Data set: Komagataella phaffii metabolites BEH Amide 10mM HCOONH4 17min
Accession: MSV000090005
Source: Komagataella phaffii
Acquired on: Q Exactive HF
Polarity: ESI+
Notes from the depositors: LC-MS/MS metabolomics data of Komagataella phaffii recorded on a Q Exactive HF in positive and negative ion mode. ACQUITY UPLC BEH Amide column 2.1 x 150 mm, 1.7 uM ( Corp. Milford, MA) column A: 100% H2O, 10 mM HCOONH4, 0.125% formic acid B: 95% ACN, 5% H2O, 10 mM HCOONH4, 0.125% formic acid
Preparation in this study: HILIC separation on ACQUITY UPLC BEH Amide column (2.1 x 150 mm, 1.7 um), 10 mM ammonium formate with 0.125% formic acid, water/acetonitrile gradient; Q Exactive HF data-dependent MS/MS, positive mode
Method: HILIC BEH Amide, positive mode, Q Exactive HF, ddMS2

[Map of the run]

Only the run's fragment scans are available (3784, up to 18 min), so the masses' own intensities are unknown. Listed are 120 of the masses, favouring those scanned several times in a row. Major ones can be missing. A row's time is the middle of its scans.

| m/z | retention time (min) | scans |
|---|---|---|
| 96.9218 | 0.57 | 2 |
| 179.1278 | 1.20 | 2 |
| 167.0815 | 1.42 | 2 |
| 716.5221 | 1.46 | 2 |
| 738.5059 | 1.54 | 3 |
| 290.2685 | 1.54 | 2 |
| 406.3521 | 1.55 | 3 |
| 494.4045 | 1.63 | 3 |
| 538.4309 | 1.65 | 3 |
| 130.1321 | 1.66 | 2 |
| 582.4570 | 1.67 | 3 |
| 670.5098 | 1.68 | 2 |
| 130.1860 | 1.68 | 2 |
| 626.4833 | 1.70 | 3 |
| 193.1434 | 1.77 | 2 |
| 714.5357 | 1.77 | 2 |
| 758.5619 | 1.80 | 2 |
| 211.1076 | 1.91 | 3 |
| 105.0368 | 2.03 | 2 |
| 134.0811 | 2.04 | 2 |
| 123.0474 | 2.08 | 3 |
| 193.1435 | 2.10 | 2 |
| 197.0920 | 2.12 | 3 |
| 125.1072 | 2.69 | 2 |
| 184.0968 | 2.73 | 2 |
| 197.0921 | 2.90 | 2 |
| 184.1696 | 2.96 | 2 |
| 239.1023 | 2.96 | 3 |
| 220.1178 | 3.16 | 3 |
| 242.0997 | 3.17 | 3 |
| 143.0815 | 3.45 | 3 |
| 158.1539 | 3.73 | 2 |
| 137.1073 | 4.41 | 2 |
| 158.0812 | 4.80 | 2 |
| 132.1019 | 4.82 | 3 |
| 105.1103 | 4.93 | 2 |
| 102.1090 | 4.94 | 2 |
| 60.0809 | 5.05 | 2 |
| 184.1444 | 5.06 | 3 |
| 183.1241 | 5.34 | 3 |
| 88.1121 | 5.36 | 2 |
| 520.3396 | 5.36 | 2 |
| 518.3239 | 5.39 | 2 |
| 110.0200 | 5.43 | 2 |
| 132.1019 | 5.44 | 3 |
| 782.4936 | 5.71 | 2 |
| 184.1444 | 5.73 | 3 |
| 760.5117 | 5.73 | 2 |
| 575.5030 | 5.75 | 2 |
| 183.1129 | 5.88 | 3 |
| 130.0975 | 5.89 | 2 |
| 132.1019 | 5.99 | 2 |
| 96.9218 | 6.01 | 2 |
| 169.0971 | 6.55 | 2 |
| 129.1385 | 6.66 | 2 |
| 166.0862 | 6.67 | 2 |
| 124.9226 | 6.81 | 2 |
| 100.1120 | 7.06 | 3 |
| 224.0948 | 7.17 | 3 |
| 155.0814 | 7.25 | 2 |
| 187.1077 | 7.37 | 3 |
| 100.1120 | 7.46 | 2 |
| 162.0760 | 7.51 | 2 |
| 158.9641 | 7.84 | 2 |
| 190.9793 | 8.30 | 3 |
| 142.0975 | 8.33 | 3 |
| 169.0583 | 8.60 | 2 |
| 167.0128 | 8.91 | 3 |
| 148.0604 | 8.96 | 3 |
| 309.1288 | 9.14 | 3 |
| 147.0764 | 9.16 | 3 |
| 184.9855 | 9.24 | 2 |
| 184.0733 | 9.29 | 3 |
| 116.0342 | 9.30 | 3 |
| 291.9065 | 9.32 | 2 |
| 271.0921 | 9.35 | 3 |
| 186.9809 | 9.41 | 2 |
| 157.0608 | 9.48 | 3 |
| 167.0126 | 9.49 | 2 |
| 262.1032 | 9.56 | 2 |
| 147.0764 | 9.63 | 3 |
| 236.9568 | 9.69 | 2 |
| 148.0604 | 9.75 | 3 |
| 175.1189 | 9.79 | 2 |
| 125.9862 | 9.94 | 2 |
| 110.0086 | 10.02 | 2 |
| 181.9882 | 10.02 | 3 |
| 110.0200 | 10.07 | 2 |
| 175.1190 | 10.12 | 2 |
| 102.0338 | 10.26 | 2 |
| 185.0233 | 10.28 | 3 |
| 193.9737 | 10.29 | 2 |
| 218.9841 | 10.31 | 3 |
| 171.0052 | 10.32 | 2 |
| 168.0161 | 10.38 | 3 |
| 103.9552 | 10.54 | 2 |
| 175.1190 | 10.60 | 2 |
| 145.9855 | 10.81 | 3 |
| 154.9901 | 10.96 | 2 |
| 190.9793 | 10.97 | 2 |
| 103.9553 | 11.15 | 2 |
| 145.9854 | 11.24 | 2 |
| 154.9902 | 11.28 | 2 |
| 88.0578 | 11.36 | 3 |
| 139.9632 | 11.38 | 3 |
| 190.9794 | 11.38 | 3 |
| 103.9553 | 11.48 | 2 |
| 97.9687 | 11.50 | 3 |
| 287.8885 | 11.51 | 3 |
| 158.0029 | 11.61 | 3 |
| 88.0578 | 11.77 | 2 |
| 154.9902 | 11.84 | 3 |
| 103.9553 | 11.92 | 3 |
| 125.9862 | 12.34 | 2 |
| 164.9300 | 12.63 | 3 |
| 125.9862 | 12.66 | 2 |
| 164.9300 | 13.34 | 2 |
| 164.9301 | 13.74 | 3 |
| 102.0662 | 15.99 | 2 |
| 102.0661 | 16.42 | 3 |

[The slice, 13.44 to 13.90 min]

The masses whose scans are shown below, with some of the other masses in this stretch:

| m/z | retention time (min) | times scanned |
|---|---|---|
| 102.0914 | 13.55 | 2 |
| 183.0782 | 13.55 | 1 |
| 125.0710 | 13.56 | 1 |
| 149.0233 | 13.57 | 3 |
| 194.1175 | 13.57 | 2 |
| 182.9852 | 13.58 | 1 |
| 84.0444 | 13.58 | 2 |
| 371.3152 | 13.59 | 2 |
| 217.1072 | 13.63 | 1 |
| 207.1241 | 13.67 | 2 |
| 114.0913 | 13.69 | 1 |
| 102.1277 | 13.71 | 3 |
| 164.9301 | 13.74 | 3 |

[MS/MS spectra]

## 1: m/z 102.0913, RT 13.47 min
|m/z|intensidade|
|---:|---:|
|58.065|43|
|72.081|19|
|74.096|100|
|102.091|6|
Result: Ion formula C5H12NO+; adduct and structure open. Estimated probability 0.94.
Peaks:
- 58.065 C3H8N+ loss of C2H4O
- 72.081 C4H10N+ loss of CH2O
- 74.096 C4H12N+ loss of CO
- 102.091 precursor

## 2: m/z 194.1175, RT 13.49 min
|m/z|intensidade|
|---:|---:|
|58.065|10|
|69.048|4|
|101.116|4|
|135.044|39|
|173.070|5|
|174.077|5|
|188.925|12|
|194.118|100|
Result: [M]+ of C11H16NO2; best candidate, uncertain: (4-carboxyphenyl)methyl-trimethylazanium, C[N+](C)(C)Cc1ccc(C(=O)O)cc1. Estimated probability 0.64.
Peaks:
- 58.065 C3H8N+ loss of C8H8O2
- 135.044 C8H7O2+ loss of C3H9N
- 194.118 precursor
Candidates for C11H16NO2 [M]+, with the chance of each:
- (4-carboxyphenyl)methyl-trimethylazanium, C[N+](C)(C)Cc1ccc(C(=O)O)cc1, p=0.64
- (3-carboxyphenyl)methyl-trimethylazanium, C[N+](C)(C)Cc1cccc(C(=O)O)c1, p=0.03
- not listed, p=0.33

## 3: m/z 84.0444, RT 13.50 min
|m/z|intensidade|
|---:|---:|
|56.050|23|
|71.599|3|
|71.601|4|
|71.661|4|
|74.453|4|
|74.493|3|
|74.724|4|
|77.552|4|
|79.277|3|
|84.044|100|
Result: Ion formula C4H6NO+; adduct and structure open. May be an in-source fragment.

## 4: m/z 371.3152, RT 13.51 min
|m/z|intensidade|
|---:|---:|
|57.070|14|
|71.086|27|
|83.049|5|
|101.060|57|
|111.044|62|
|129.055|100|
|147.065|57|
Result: C22H42O4, seen as [M+H]+. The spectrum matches Di(2-ethylhexyl) adipate, CCCCC(CC)COC(=O)CCCCC(=O)OCC(CC)CCCC (MSI level 2).
Peaks:
- 57.070 C4H9+ from *CCCC
- 71.086 C5H11+
- 83.049 C5H7O+
- 101.060 C5H9O2+
- 111.044 C6H7O2+
- 129.055 C6H9O3+
- 147.065 C6H11O4+

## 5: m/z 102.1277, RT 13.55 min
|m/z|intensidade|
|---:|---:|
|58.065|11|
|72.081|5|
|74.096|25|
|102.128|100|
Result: Ion C6H16N+, likely [M+H]+ of C6H15N; structure open. Estimated probability 0.92. Class: Organonitrogen compounds.
Peaks:
- 58.065 C3H8N+ loss of C3H8
- 72.081 C4H10N+ loss of C2H6
- 74.096 C4H12N+ loss of C2H4
- 102.128 precursor
Candidates for C6H15N [M+H]+, with the chance of each:
- Triethylamine, CCN(CC)CC, p=0.45
- not listed, p=0.55

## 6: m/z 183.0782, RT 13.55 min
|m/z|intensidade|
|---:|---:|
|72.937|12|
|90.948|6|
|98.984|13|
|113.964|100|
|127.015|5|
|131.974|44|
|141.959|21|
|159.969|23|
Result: Ion formula C11H12NaO+; adduct and structure open. Another ion of the same compound would help confirm this. Much of the strong signal is not assigned to this ion.

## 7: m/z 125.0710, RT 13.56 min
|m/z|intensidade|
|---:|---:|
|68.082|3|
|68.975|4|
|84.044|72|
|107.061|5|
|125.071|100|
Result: Ion formula C6H9N2O+; adduct and structure open. Estimated probability 0.99.
Peaks:
- 84.044 C4H6NO+ loss of C2H3N
- 107.061 C6H7N2+ loss of H2O
- 125.071 precursor

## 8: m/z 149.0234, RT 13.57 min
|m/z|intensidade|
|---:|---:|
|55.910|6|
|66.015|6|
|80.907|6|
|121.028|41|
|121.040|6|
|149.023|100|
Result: Ion formula C8H5O3+; adduct and structure open. Estimated probability 0.97.
Peaks:
- 121.028 C7H5O2+ loss of CO
- 149.023 precursor

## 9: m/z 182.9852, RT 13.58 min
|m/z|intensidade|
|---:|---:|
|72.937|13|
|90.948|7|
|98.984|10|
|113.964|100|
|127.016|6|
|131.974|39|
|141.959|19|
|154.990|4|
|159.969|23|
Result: Reads as inorganic or metal-containing ion. Estimated probability 0.80.

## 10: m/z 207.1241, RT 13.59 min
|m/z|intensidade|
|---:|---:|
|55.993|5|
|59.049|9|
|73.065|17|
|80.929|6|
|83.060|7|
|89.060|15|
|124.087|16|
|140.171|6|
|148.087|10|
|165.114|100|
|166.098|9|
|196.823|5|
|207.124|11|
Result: Ion formula C10H15N4O+; adduct and structure open. Estimated probability 0.99.
Peaks:
- 59.049 C3H7O+ loss of C7H8N4
- 73.065 C4H9O+ loss of C6H6N4
- 83.060 C4H7N2+ loss of C6H8N2O
- 124.087 C6H10N3+ loss of C4H5NO
- 148.087 C8H10N3+ loss of C2H5NO
- 165.114 C8H13N4+ loss of C2H2O
- 166.098 C8H12N3O+ loss of C2H3N
- 207.124 precursor

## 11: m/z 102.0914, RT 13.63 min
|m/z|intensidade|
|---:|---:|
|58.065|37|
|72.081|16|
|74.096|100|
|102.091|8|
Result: Ion formula C5H12NO+; adduct and structure open. Estimated probability 0.94.
Peaks:
- 58.065 C3H8N+ loss of C2H4O
- 72.081 C4H10N+ loss of CH2O
- 74.096 C4H12N+ loss of CO
- 102.091 precursor

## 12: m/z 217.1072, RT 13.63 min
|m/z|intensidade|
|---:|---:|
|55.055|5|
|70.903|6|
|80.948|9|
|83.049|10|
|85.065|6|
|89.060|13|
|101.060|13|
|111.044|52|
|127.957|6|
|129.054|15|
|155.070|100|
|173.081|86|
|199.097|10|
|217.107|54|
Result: Tentatively Lactone G (AA-DEG), O=C1CCCCC(=O)OCCOCCO1 or a related isomer (C10H16O5, [M+H]+). Estimated probability 0.61.
Peaks:
- 55.055 C4H7+ loss of C6H10O5
- 83.049 C5H7O+ loss of C5H10O4
- 85.065 C5H9O+ loss of C5H8O4
- 89.060 C4H9O2+ loss of C6H8O3
- 101.060 C5H9O2+ loss of C5H8O3
- 111.044 C6H7O2+ loss of C4H10O3
- 129.054 C6H9O3+ loss of C4H8O2
- 155.070 C8H11O3+ loss of C2H6O2
- 173.081 C8H13O4+ loss of C2H4O
- 199.097 C10H15O4+ loss of H2O
- 217.107 precursor
Candidates for C10H16O5 [M+H]+, with the chance of each:
- Lactone G (AA-DEG), O=C1CCCCC(=O)OCCOCCO1, p=0.34
- not listed, p=0.66

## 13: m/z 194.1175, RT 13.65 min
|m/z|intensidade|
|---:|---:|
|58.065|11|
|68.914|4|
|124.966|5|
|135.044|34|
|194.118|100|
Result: Ion C11H16NO2+, likely [M+H]+ of C11H15NO2; structure open. Estimated probability 0.91.
Peaks:
- 58.065 C3H8N+ loss of C8H8O2
- 135.044 C8H7O2+ loss of C3H9N
- 194.118 precursor
Candidates for C11H15NO2 [M+H]+, with the chance of each:
- 1,3-Benzodioxolylbutanamine, CCC(N)Cc1ccc2c(c1)OCO2, p=0.26
- 3-[[ethyl(methyl)amino]methyl]benzoic acid, CCN(C)Cc1cccc(C(=O)O)c1, p=0.04
- CNC(C)Cc1cccc(C(=O)O)c1 (in silico), p=0.03
- not listed, p=0.67

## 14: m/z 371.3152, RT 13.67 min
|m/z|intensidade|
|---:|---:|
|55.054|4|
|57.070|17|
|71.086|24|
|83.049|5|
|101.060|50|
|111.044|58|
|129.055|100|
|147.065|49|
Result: C22H42O4, seen as [M+H]+. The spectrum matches Di(2-ethylhexyl) adipate, CCCCC(CC)COC(=O)CCCCC(=O)OCC(CC)CCCC (MSI level 2).
Peaks:
- 55.054 C4H7+
- 57.070 C4H9+ from *CCCC
- 71.086 C5H11+
- 83.049 C5H7O+
- 101.060 C5H9O2+
- 111.044 C6H7O2+
- 129.055 C6H9O3+
- 147.065 C6H11O4+

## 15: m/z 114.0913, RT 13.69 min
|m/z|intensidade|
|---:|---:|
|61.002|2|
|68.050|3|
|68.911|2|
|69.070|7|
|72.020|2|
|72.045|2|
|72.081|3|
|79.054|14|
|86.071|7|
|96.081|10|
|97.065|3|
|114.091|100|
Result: Ion C6H12NO+, likely [M+H]+ of C6H11NO; structure open. Estimated probability 0.86.
Peaks:
- 68.050 C4H6N+ loss of C2H6O
- 69.070 C5H9+ loss of CH3NO
- 72.045 C3H6NO+ loss of C3H6
- 72.081 C4H10N+ loss of C2H2O
- 79.054 C6H7+ loss of H2O + NH3
- 96.081 C6H10N+ loss of H2O
- 97.065 C6H9O+ loss of NH3
- 114.091 precursor
Candidates for C6H11NO [M+H]+, with the chance of each:
- Caprolactam, OC1=NCCCCC1, p=0.35
- not listed, p=0.65

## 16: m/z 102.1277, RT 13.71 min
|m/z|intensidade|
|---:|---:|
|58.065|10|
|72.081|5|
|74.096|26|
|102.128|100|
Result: Ion C6H16N+, likely [M+H]+ of C6H15N; structure open. Estimated probability 0.92. Class: Organonitrogen compounds.
Peaks:
- 58.065 C3H8N+ loss of C3H8
- 72.081 C4H10N+ loss of C2H6
- 74.096 C4H12N+ loss of C2H4
- 102.128 precursor
Candidates for C6H15N [M+H]+, with the chance of each:
- Triethylamine, CCN(CC)CC, p=0.45
- not listed, p=0.55

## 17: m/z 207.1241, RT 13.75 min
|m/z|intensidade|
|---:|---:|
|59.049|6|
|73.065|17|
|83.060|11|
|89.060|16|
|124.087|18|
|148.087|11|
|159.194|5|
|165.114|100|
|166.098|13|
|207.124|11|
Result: Ion formula C10H15N4O+; adduct and structure open. Estimated probability 0.99.
Peaks:
- 59.049 C3H7O+ loss of C7H8N4
- 73.065 C4H9O+ loss of C6H6N4
- 83.060 C4H7N2+ loss of C6H8N2O
- 124.087 C6H10N3+ loss of C4H5NO
- 148.087 C8H10N3+ loss of C2H5NO
- 165.114 C8H13N4+ loss of C2H2O
- 166.098 C8H12N3O+ loss of C2H3N
- 207.124 precursor

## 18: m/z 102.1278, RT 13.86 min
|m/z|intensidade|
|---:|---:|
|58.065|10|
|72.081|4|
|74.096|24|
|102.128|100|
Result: Ion C6H16N+, likely [M+H]+ of C6H15N; structure open. Estimated probability 0.92.
Peaks:
- 58.065 C3H8N+ loss of C3H8
- 72.081 C4H10N+ loss of C2H6
- 74.096 C4H12N+ loss of C2H4
- 102.128 precursor
Candidates for C6H15N [M+H]+, with the chance of each:
- Triethylamine, CCN(CC)CC, p=0.45
- not listed, p=0.55

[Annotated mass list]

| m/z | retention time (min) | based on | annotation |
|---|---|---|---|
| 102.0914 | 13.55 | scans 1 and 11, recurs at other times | C5H12NO+ (perhaps background, or a peak's tail) |
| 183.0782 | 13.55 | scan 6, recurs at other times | probably C11H12NaO+ (the spectrum may be mixed) (perhaps background, or a peak's tail) |
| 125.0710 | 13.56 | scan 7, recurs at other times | C6H9N2O+ (perhaps background, or a peak's tail) |
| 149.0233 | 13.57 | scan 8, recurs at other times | C8H5O3+ (perhaps background, or a peak's tail) |
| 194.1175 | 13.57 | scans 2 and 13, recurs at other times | tentatively (4-carboxyphenyl)methyl-trimethylazanium, C11H16NO2 [M]+, usually a lab contaminant (perhaps background, or a peak's tail) |
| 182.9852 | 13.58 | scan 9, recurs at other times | probably an inorganic or metal-containing ion (perhaps background, or a peak's tail) |
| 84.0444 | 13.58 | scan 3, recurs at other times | probably C4H6NO+ (perhaps background, or a peak's tail) |
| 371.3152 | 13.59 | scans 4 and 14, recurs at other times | putatively Di(2-ethylhexyl) adipate, C22H42O4 [M+H]+, usually a lab contaminant (perhaps background, or a peak's tail) |
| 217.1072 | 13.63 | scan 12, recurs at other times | tentatively Lactone G (AA-DEG) or an isomer, C10H16O5 [M+H]+, usually a lab contaminant (perhaps background, or a peak's tail) |
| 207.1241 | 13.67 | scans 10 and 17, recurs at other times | C10H15N4O+ (perhaps background, or a peak's tail) |
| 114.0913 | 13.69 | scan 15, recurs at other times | probably C6H11NO [M+H]+ (perhaps background, or a peak's tail) |
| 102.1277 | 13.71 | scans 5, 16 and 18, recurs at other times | probably C6H15N [M+H]+ (perhaps background, or a peak's tail) |
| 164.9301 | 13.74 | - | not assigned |